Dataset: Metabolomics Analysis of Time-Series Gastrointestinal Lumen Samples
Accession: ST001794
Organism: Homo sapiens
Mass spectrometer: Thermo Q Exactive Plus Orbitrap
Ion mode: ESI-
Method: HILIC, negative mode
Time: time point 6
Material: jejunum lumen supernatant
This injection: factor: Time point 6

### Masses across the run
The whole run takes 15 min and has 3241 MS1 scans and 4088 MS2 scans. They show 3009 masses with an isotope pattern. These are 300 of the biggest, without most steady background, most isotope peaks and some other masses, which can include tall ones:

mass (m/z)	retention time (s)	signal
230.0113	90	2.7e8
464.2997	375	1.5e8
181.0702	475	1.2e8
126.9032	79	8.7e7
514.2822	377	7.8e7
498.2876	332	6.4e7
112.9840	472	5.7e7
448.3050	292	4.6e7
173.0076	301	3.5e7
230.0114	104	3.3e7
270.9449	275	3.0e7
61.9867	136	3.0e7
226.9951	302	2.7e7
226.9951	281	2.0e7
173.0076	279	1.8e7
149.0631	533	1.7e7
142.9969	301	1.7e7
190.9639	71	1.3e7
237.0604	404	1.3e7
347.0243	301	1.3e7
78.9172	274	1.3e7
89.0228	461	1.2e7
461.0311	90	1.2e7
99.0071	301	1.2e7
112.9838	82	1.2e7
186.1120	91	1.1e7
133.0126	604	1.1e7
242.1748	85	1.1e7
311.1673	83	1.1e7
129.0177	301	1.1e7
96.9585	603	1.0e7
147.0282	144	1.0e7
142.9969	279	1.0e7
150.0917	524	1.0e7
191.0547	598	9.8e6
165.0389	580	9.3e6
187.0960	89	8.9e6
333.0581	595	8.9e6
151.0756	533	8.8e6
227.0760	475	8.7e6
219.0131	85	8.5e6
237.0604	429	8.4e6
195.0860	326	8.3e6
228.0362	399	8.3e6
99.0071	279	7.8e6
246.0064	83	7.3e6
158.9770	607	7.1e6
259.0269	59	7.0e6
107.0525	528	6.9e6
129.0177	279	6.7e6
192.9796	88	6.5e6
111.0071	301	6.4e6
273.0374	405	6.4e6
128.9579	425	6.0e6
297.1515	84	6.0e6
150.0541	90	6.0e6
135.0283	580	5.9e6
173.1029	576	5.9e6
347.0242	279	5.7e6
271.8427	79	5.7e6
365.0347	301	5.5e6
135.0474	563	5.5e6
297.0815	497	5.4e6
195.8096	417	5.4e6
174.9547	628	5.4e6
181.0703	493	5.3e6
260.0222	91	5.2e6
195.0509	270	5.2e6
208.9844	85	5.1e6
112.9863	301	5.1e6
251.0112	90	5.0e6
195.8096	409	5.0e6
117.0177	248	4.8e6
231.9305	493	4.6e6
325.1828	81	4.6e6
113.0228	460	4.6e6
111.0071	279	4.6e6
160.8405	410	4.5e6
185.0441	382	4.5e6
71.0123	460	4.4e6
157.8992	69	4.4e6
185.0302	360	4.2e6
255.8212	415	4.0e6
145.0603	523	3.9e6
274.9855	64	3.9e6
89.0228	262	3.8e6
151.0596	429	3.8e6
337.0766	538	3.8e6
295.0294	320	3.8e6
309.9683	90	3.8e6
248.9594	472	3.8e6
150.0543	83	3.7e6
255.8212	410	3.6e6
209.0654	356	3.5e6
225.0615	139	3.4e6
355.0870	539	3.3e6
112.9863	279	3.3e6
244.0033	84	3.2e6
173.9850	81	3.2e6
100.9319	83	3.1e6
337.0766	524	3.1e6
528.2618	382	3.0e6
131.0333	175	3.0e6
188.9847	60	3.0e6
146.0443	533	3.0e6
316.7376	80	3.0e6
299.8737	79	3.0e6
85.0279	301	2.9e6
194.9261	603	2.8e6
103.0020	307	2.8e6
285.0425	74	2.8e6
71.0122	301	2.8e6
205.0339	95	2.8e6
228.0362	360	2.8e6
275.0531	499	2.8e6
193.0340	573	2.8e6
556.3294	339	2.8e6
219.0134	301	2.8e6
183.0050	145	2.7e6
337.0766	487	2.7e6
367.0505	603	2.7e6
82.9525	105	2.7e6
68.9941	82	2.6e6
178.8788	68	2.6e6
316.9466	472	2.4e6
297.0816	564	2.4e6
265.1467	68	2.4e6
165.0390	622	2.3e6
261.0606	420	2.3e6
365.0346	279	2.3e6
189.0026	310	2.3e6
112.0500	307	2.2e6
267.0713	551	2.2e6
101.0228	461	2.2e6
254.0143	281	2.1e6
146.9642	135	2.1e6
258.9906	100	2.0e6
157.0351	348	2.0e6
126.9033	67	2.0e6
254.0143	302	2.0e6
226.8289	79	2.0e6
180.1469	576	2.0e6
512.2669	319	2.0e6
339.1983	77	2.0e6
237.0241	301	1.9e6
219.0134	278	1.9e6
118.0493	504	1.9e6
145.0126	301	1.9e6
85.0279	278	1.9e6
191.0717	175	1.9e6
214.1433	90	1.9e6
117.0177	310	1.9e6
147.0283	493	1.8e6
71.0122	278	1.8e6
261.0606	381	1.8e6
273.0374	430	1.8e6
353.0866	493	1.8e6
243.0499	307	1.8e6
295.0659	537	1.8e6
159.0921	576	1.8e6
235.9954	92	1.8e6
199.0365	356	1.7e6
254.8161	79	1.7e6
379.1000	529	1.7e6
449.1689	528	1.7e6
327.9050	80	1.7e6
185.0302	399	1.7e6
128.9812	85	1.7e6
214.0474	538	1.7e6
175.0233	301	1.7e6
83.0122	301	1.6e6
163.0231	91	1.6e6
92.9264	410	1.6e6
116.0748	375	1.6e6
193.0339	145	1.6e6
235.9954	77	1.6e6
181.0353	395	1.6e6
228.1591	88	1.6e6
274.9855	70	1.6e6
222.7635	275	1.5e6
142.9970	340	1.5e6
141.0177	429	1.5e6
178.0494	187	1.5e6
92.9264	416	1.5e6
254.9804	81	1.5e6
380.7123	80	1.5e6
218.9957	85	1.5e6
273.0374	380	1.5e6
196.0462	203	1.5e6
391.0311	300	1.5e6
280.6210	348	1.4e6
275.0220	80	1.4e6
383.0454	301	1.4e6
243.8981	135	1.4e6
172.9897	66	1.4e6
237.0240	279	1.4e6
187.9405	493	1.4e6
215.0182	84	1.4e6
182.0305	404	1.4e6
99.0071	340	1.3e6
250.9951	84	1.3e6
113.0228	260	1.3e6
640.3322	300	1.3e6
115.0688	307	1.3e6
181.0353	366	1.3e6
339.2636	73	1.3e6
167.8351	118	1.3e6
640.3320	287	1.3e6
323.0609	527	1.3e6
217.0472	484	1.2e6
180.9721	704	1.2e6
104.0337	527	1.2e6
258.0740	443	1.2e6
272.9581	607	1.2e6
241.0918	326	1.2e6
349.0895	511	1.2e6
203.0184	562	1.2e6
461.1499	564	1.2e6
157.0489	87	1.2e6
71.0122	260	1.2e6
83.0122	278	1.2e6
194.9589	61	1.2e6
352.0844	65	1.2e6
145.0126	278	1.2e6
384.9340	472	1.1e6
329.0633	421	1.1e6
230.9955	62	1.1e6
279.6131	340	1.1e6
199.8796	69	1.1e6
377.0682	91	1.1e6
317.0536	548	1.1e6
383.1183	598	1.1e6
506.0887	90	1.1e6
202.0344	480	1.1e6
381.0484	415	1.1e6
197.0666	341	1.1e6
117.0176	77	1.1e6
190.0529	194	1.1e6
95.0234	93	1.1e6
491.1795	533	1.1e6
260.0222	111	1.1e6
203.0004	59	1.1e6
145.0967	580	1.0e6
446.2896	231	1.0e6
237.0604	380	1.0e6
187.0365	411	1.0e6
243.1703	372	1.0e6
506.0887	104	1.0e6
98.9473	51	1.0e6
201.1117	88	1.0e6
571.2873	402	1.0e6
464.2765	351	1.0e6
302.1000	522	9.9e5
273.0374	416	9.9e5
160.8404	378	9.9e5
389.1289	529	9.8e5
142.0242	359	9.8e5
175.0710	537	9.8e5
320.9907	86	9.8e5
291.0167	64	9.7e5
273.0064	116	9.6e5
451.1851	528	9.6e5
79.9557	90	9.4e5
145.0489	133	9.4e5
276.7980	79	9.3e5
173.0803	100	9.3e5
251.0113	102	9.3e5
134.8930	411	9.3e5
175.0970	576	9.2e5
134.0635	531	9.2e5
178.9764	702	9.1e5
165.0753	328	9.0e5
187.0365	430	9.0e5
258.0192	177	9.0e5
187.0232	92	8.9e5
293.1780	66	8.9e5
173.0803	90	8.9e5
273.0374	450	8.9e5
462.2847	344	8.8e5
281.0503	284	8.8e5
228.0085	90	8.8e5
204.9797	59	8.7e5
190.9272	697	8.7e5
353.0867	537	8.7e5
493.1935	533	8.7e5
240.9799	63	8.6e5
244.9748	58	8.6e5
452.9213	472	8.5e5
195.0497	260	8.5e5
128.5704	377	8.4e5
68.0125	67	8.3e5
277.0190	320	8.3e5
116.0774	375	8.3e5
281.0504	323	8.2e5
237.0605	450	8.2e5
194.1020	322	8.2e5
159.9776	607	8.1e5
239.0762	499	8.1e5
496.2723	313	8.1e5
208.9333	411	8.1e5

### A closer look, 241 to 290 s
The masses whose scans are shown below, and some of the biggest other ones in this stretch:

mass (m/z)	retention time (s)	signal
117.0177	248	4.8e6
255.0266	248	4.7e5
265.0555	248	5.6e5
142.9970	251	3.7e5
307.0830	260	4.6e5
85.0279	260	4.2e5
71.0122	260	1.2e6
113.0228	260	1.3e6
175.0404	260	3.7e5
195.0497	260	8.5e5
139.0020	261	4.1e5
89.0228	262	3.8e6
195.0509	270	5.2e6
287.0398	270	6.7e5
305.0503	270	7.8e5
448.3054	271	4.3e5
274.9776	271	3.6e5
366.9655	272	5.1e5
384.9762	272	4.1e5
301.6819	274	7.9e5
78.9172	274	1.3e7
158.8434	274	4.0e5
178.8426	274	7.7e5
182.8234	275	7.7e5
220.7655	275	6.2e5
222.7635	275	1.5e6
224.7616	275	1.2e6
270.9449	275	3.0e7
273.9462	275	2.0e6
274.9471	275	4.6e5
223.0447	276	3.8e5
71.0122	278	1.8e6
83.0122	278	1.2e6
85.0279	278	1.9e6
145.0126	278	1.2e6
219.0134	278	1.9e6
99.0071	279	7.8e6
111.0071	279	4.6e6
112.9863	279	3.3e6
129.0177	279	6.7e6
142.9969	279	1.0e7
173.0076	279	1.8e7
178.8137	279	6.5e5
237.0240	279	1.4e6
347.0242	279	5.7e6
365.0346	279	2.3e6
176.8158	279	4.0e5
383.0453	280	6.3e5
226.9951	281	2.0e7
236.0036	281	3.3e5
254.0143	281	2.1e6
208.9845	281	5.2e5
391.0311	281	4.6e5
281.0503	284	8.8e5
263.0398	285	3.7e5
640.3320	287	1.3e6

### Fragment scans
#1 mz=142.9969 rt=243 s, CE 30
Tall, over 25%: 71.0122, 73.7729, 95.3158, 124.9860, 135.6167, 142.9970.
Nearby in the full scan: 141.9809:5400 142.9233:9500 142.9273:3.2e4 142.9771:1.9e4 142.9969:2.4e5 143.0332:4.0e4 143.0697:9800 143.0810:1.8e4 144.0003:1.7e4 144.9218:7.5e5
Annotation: Ion formula probably C5H3O5-. A better scan would help confirm this. Estimated probability 0.90.
Peak formulas, by exact mass: 71.0122 = C3H3O2-; 142.9970 = precursor

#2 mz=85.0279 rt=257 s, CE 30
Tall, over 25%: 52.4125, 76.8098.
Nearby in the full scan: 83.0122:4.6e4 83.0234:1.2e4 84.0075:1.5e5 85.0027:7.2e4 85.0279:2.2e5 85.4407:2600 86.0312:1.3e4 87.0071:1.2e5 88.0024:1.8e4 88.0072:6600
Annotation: The ion is C4H5O2-. May be an in-source fragment.

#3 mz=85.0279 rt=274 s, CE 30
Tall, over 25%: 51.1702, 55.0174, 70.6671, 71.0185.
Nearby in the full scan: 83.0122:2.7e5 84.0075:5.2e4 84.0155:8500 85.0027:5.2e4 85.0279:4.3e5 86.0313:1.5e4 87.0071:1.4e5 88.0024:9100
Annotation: The ion is C4H5O2-. May be an in-source fragment.

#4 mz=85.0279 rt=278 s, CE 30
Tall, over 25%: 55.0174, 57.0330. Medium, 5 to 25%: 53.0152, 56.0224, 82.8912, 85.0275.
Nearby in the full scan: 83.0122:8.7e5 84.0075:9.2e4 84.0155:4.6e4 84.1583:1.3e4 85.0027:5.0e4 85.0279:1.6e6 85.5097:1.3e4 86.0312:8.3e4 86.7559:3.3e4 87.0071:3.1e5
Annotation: Ion C4H5O2-, likely [M-H]- of C4H6O2; structure open. A better scan would help confirm this. Estimated probability 0.92.
Peak formulas, by exact mass: 55.0174 = C3H3O-; 57.0330 = C3H5O-; 85.0275 = precursor
Possible structures for C4H6O2 [M-H]- (probability): 31% Methacrylic acid, C=C(C)C(=O)O; 15% 1,4-Butynediol, OCC#CCO; 11% Crotonic acid, CC=CC(=O)O; 6% buta-2,3-diene-1,2-diol, C=C=C(O)CO; 4% Cyclopropane carboxylic acid, O=C(O)C1CC1; 33% not listed

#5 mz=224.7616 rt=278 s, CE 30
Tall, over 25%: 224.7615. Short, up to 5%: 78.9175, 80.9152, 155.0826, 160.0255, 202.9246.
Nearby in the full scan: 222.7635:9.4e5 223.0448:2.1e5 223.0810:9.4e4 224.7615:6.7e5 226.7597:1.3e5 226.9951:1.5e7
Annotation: Likely inorganic or metal-containing ion. Estimated probability 0.65.

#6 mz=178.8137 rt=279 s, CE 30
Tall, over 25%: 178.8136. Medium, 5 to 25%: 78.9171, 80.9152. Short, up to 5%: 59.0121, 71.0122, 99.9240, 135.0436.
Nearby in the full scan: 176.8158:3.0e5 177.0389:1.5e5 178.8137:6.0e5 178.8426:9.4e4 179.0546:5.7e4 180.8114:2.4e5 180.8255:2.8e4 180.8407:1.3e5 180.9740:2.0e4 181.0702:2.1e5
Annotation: Likely inorganic or metal-containing ion. Estimated probability 0.80.

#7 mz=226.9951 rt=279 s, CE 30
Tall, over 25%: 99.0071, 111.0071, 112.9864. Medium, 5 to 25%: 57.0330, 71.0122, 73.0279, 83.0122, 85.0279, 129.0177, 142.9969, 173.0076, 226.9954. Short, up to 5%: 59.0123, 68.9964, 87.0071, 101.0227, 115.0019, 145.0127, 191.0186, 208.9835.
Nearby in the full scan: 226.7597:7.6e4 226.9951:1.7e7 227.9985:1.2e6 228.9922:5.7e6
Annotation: Ion C6H8ClO7-, likely [M-H]- of C6H9ClO7; structure open. Estimated probability 0.81.
Peak formulas, by exact mass: 57.0330 = C3H5O-; 71.0122 = C3H3O2-; 73.0279 = C3H5O2-; 83.0122 = C4H3O2-; 85.0279 = C4H5O2-; 99.0071 = C4H3O3-; 111.0071 = C5H3O3-; 112.9864 = C4HO4-; 129.0177 = C5H5O4-; 142.9969 = C5H3O5-; 173.0076 = C6H5O6-; 226.9954 = precursor
Possible structures (probability): 8% O=C1OC(C(O)CO)C2(O)OC12O as [M+Cl]-; 7% 5-[(1S)-1,2-dihydroxyethyl]-4-hydroperoxyoxolane-2,3-dione, O=C1OC(C(O)CO)C(OO)C1=O as [M+Cl]-; 6% 5-[(1S)-1,2-dihydroxyethyl]-3,3-dihydroxyoxolane-2,4-dione, O=C1OC(C(O)CO)C(=O)C1(O)O as [M+Cl]-; 4% O=C(O)C(O)C(O)C(Cl)C(O)C(=O)O as [M-H]- (in silico); 75% not listed

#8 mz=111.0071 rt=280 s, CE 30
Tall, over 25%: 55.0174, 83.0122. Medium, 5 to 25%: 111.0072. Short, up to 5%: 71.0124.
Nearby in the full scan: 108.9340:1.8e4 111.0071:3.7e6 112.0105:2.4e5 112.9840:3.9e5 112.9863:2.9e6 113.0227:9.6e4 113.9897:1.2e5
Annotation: Comes out with scan 7, whose fragments include this mass, so it may be a piece formed before the scan. From this scan alone: Ion C5H3O3-, likely [M-H]- of C5H4O3; structure open. A better scan would help confirm this. Estimated probability 0.92.
Peak formulas, by exact mass: 55.0174 = C3H3O-; 83.0122 = C4H3O2-; 111.0072 = precursor
Possible structures for C5H4O3 [M-H]- (probability): 12% 3-hydroxy-2H-pyran-2-one, O=c1occcc1O; 5% 2-hydroxyfuran-3-carbaldehyde, O=Cc1ccoc1O; 5% 5-hydroxyfuran-2-carbaldehyde, O=Cc1ccc(O)o1; 4% 3-hydroxyfuran-2-carbaldehyde, O=Cc1occc1O; 3% 5-hydroxycyclopent-3-ene-1,2-dione, O=C1C=CC(O)C1=O (in silico); 71% not listed

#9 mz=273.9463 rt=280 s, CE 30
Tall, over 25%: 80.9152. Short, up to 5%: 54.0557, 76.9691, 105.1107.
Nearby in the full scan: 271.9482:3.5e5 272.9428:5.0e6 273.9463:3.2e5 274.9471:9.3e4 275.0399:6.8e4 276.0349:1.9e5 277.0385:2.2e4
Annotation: Likely inorganic or metal-containing ion. Estimated probability 0.65.

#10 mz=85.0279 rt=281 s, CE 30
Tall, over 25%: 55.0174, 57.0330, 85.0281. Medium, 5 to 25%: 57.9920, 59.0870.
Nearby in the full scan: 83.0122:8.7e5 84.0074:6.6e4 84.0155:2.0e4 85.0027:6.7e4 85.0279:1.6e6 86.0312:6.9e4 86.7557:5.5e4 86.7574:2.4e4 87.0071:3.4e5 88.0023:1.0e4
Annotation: Ion C4H5O2-, likely [M-H]- of C4H6O2; structure open. A better scan would help confirm this. Estimated probability 0.92.
Peak formulas, by exact mass: 55.0174 = C3H3O-; 57.0330 = C3H5O-; 85.0281 = precursor
Possible structures for C4H6O2 [M-H]- (probability): 31% Methacrylic acid, C=C(C)C(=O)O; 15% 1,4-Butynediol, OCC#CCO; 11% Crotonic acid, CC=CC(=O)O; 6% buta-2,3-diene-1,2-diol, C=C=C(O)CO; 4% Cyclopropane carboxylic acid, O=C(O)C1CC1; 33% not listed

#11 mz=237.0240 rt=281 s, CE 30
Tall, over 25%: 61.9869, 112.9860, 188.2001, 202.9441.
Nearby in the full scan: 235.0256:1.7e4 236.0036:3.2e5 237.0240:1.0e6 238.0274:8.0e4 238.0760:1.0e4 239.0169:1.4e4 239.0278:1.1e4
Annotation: Likely inorganic or metal-containing ion. Estimated probability 0.65.

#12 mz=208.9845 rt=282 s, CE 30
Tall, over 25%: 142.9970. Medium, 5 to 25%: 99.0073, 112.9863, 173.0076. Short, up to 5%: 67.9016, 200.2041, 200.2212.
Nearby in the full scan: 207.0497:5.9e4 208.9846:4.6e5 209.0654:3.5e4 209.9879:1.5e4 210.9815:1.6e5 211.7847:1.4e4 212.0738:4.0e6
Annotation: Likely Dehydroascorbic acid, O=C1OC(C(O)CO)C(=O)C1=O (C6H6O6, [M+Cl]-). Estimated probability 0.80.
Peak formulas, by exact mass: 99.0073 = C4H3O3-; 112.9863 = C4HO4- from *C1OC(=O)C(=O)C1=O; 142.9970 = C5H3O5- from *C(O)C1OC(=O)C(=O)C1=O; 173.0076 = C6H5O6-
Possible structures for C6H6O6 [M+Cl]- (probability): 80% Dehydroascorbic acid, O=C1OC(C(O)CO)C(=O)C1=O; 20% not listed

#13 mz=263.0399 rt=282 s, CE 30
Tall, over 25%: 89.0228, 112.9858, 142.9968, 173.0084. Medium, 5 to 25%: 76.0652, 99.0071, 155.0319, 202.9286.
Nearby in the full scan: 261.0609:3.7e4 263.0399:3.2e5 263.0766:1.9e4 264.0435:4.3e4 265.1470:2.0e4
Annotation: The ion is C9H11O9-. Estimated probability 0.96.
Peak formulas, by exact mass: 89.0228 = C3H5O3-; 99.0071 = C4H3O3-; 112.9858 = C4HO4-; 142.9968 = C5H3O5-; 155.0319 = C7H7O4-; 173.0084 = C6H5O6-

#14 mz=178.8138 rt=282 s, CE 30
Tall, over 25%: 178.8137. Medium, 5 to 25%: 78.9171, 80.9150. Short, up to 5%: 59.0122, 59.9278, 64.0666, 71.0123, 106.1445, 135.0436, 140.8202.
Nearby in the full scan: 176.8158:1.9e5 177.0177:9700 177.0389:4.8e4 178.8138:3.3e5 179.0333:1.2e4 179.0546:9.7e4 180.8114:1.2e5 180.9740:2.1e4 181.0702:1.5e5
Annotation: Likely inorganic or metal-containing ion. A better scan would help confirm this. Estimated probability 0.78.

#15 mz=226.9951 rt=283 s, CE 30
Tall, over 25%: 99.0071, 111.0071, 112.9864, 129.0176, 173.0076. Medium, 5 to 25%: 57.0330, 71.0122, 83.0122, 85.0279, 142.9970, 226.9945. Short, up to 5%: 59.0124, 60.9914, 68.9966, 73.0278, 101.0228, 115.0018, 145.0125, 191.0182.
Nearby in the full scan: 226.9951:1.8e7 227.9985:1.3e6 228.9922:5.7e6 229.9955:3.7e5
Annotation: Ion C6H8ClO7-, likely [M-H]- of C6H9ClO7; structure open. Estimated probability 0.81.
Peak formulas, by exact mass: 57.0330 = C3H5O-; 71.0122 = C3H3O2-; 83.0122 = C4H3O2-; 85.0279 = C4H5O2-; 99.0071 = C4H3O3-; 111.0071 = C5H3O3-; 112.9864 = C4HO4-; 129.0176 = C5H5O4-; 142.9970 = C5H3O5-; 173.0076 = C6H5O6-; 191.0182 = C6H7O7-; 226.9945 = precursor
Possible structures (probability): 8% O=C1OC(C(O)CO)C2(O)OC12O as [M+Cl]-; 7% 5-[(1S)-1,2-dihydroxyethyl]-4-hydroperoxyoxolane-2,3-dione, O=C1OC(C(O)CO)C(OO)C1=O as [M+Cl]-; 6% 5-[(1S)-1,2-dihydroxyethyl]-3,3-dihydroxyoxolane-2,4-dione, O=C1OC(C(O)CO)C(=O)C1(O)O as [M+Cl]-; 4% O=C(O)C(O)C(O)C(Cl)C(O)C(=O)O as [M-H]- (in silico); 75% not listed

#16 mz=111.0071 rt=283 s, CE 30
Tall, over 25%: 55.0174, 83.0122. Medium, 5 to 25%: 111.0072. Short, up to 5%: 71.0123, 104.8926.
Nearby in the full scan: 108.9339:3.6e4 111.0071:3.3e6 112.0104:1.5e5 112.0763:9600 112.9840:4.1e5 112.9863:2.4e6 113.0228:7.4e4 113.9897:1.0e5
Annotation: Elutes with scan 7, which has this ion among its fragments, so it may be a piece formed before the scan. Going by this scan only: Ion C5H3O3-, likely [M-H]- of C5H4O3; structure open. A better scan would help confirm this. Estimated probability 0.78.
Peak formulas, by exact mass: 55.0174 = C3H3O-; 83.0122 = C4H3O2-; 111.0072 = precursor

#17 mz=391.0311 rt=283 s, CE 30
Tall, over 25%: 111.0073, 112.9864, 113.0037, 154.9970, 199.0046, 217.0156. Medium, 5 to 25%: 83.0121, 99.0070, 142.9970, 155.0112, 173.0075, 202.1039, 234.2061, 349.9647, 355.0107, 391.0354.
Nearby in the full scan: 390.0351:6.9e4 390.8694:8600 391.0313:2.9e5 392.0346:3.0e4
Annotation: Ranked ion formulas (unconfirmed): C14H15O11S-, score 0.13. Mass differences fit 2 H2O to 355.0107. Fragments with one fitting formula: 142.9970 C5H3O5-.

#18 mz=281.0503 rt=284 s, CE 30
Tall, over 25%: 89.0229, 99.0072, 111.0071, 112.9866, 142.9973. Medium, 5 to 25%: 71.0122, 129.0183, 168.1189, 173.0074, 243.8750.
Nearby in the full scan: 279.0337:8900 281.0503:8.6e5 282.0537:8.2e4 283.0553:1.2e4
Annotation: Ion formula probably C9H13O10-. Estimated probability 0.69.
Peak formulas, by exact mass: 71.0122 = C3H3O2-; 89.0229 = C3H5O3-; 99.0072 = C4H3O3-; 111.0071 = C5H3O3-; 112.9866 = C4HO4-; 129.0183 = C5H5O4-; 142.9973 = C5H3O5-; 173.0074 = C6H5O6-
Possible structures for C9H14O10 [M-H]- (probability): 6% 2,3,5-trihydroxy-4-(2-hydroxypropanoyloxy)hexanedioic acid, CC(O)C(=O)OC(C(O)C(=O)O)C(O)C(O)C(=O)O; 4% O=C(O)CC(O)(CC(=O)OC(O)C(O)CO)C(=O)O; 3% O=C(O)C(C(=O)O)C1(O)OC(CO)C(O)C(O)C1O (in silico); 87% not listed

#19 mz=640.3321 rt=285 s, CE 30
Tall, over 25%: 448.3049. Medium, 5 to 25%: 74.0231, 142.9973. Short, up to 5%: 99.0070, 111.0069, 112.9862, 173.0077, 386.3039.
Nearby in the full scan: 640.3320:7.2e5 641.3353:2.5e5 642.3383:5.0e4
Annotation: Ranked ion formulas (unconfirmed): C32H50NO12-, score 0.21. Fragments with one fitting formula: 142.9973 C5H3O5-, 74.0231 C2H4NO2-.

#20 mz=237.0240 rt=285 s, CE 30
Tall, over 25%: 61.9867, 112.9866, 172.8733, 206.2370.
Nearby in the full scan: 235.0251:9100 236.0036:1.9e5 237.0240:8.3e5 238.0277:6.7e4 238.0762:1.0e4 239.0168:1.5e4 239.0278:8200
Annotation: Likely inorganic or metal-containing ion. Estimated probability 0.65.

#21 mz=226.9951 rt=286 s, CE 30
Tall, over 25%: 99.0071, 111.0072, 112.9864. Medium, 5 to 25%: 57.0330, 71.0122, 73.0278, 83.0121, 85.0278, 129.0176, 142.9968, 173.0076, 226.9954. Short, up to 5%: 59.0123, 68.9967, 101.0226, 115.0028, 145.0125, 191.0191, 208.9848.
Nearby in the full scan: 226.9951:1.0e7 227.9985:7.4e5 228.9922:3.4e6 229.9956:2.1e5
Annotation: Ion C6H8ClO7-, likely [M-H]- of C6H9ClO7; structure open. Estimated probability 0.81.
Peak formulas, by exact mass: 57.0330 = C3H5O-; 71.0122 = C3H3O2-; 73.0278 = C3H5O2-; 83.0121 = C4H3O2-; 85.0278 = C4H5O2-; 99.0071 = C4H3O3-; 111.0072 = C5H3O3-; 112.9864 = C4HO4-; 129.0176 = C5H5O4-; 142.9968 = C5H3O5-; 173.0076 = C6H5O6-; 226.9954 = precursor
Possible structures (probability): 8% O=C1OC(C(O)CO)C2(O)OC12O as [M+Cl]-; 7% 5-[(1S)-1,2-dihydroxyethyl]-4-hydroperoxyoxolane-2,3-dione, O=C1OC(C(O)CO)C(OO)C1=O as [M+Cl]-; 6% 5-[(1S)-1,2-dihydroxyethyl]-3,3-dihydroxyoxolane-2,4-dione, O=C1OC(C(O)CO)C(=O)C1(O)O as [M+Cl]-; 4% O=C(O)C(O)C(O)C(Cl)C(O)C(=O)O as [M-H]- (in silico); 75% not listed

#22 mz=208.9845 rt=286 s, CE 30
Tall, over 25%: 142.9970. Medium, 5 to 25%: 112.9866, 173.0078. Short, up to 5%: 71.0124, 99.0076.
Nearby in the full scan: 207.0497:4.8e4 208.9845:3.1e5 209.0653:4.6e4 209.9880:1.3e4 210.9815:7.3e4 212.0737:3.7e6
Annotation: Likely Dehydroascorbic acid, O=C1OC(C(O)CO)C(=O)C1=O (C6H6O6, [M+Cl]-). Estimated probability 0.80.
Peak formulas, by exact mass: 71.0124 = C3H3O2-; 112.9866 = C4HO4- from *C1OC(=O)C(=O)C1=O; 142.9970 = C5H3O5- from *C(O)C1OC(=O)C(=O)C1=O; 173.0078 = C6H5O6-
Possible structures for C6H6O6 [M+Cl]- (probability): 80% Dehydroascorbic acid, O=C1OC(C(O)CO)C(=O)C1=O; 20% not listed

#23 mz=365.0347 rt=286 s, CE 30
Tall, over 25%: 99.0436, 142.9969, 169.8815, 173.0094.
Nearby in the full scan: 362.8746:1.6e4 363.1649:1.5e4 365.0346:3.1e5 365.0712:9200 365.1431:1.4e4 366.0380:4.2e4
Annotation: Ion formula probably C12H13O13-. This ion alone may not settle the call.

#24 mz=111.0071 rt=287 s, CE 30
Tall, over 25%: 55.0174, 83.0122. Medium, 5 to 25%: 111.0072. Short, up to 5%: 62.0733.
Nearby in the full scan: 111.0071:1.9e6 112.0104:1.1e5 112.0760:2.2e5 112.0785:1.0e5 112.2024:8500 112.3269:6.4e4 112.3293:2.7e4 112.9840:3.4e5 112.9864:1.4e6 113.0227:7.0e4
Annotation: Elutes with scan 7, which has this ion among its fragments, so it may be a piece broken off in the ion source. Without that clue: Ion C5H3O3-, likely [M-H]- of C5H4O3; structure open. Estimated probability 0.84.
Peak formulas, by exact mass: 55.0174 = C3H3O-; 83.0122 = C4H3O2-; 111.0072 = precursor

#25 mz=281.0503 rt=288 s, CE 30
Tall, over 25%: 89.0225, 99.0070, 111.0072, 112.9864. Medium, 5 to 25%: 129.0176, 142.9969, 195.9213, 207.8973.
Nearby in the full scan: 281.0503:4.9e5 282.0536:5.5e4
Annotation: Ion formula probably C9H13O10-. Estimated probability 0.69.
Peak formulas, by exact mass: 89.0225 = C3H5O3-; 99.0070 = C4H3O3-; 111.0072 = C5H3O3-; 112.9864 = C4HO4-; 129.0176 = C5H5O4-; 142.9969 = C5H3O5-
Possible structures for C9H14O10 [M-H]- (probability): 6% 2,3,5-trihydroxy-4-(2-hydroxypropanoyloxy)hexanedioic acid, CC(O)C(=O)OC(C(O)C(=O)O)C(O)C(O)C(=O)O; 4% O=C(O)CC(O)(CC(=O)OC(O)C(O)CO)C(=O)O; 3% O=C(O)C(C(=O)O)C1(O)OC(CO)C(O)C(O)C1O (in silico); 87% not listed

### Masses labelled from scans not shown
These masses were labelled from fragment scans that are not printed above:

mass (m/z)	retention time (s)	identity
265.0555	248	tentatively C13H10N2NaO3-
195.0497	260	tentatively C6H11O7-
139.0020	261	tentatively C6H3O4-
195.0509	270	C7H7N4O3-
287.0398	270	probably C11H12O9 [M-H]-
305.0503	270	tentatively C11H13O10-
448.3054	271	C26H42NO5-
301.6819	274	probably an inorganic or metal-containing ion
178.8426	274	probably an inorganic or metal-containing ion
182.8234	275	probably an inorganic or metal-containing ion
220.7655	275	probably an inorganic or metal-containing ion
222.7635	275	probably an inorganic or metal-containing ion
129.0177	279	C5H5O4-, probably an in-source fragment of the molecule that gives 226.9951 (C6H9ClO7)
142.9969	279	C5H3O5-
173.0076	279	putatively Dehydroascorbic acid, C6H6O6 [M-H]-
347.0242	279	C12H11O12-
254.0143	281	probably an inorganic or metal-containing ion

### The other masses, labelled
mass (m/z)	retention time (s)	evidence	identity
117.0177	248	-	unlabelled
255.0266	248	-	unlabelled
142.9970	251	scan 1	tentatively C5H3O5-
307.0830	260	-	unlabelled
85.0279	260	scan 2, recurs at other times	probably C4H5O2- (perhaps background, or a peak's tail)
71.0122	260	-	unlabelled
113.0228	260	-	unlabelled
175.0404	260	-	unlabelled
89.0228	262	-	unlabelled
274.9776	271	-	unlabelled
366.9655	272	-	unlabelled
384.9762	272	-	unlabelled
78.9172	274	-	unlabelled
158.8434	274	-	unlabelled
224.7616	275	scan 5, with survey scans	probably an isotope peak of 222.7635
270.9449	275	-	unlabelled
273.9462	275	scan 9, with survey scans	probably an isotope peak of 270.9449
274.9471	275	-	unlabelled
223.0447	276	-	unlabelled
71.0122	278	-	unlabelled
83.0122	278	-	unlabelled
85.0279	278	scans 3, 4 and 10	probably C4H6O2 [M-H]-
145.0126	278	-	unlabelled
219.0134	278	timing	probably [M+HCOO]- of the molecule that gives 173.0076 (putatively Dehydroascorbic acid)
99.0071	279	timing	probably an in-source fragment of the molecule that gives 226.9951 (C6H9ClO7)
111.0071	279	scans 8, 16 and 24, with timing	C5H3O3-, probably an in-source fragment of the molecule that gives 226.9951 (C6H9ClO7)
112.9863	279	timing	probably an in-source fragment of the molecule that gives 226.9951 (C6H9ClO7)
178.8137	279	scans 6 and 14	probably an inorganic or metal-containing ion
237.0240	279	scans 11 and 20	probably an inorganic or metal-containing ion
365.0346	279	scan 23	tentatively C12H13O13-
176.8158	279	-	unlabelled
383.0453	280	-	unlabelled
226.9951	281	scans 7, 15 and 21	probably C6H9ClO7 [M-H]-
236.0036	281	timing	probably [M+NO3]- of the molecule that gives 173.0076 (putatively Dehydroascorbic acid)
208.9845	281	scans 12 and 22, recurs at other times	likely Dehydroascorbic acid, C6H6O6 [M+Cl]- (perhaps background, or a peak's tail)
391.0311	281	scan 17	unlabelled
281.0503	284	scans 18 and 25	tentatively C9H13O10-
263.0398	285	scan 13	C9H11O9-
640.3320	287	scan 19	unlabelled

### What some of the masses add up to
- At 279 s, 3 masses probably come from one molecule, putatively Dehydroascorbic acid (C6H6O6): 173.0076 [M-H]-, 219.0134 [M+HCOO]- and 236.0036 [M+NO3]-.
- At 281 s, 5 masses probably come from one molecule, C6H9ClO7: 226.9951 [M-H]-, 99.0071 fragment, 111.0071 fragment, 112.9863 fragment and 129.0177 fragment.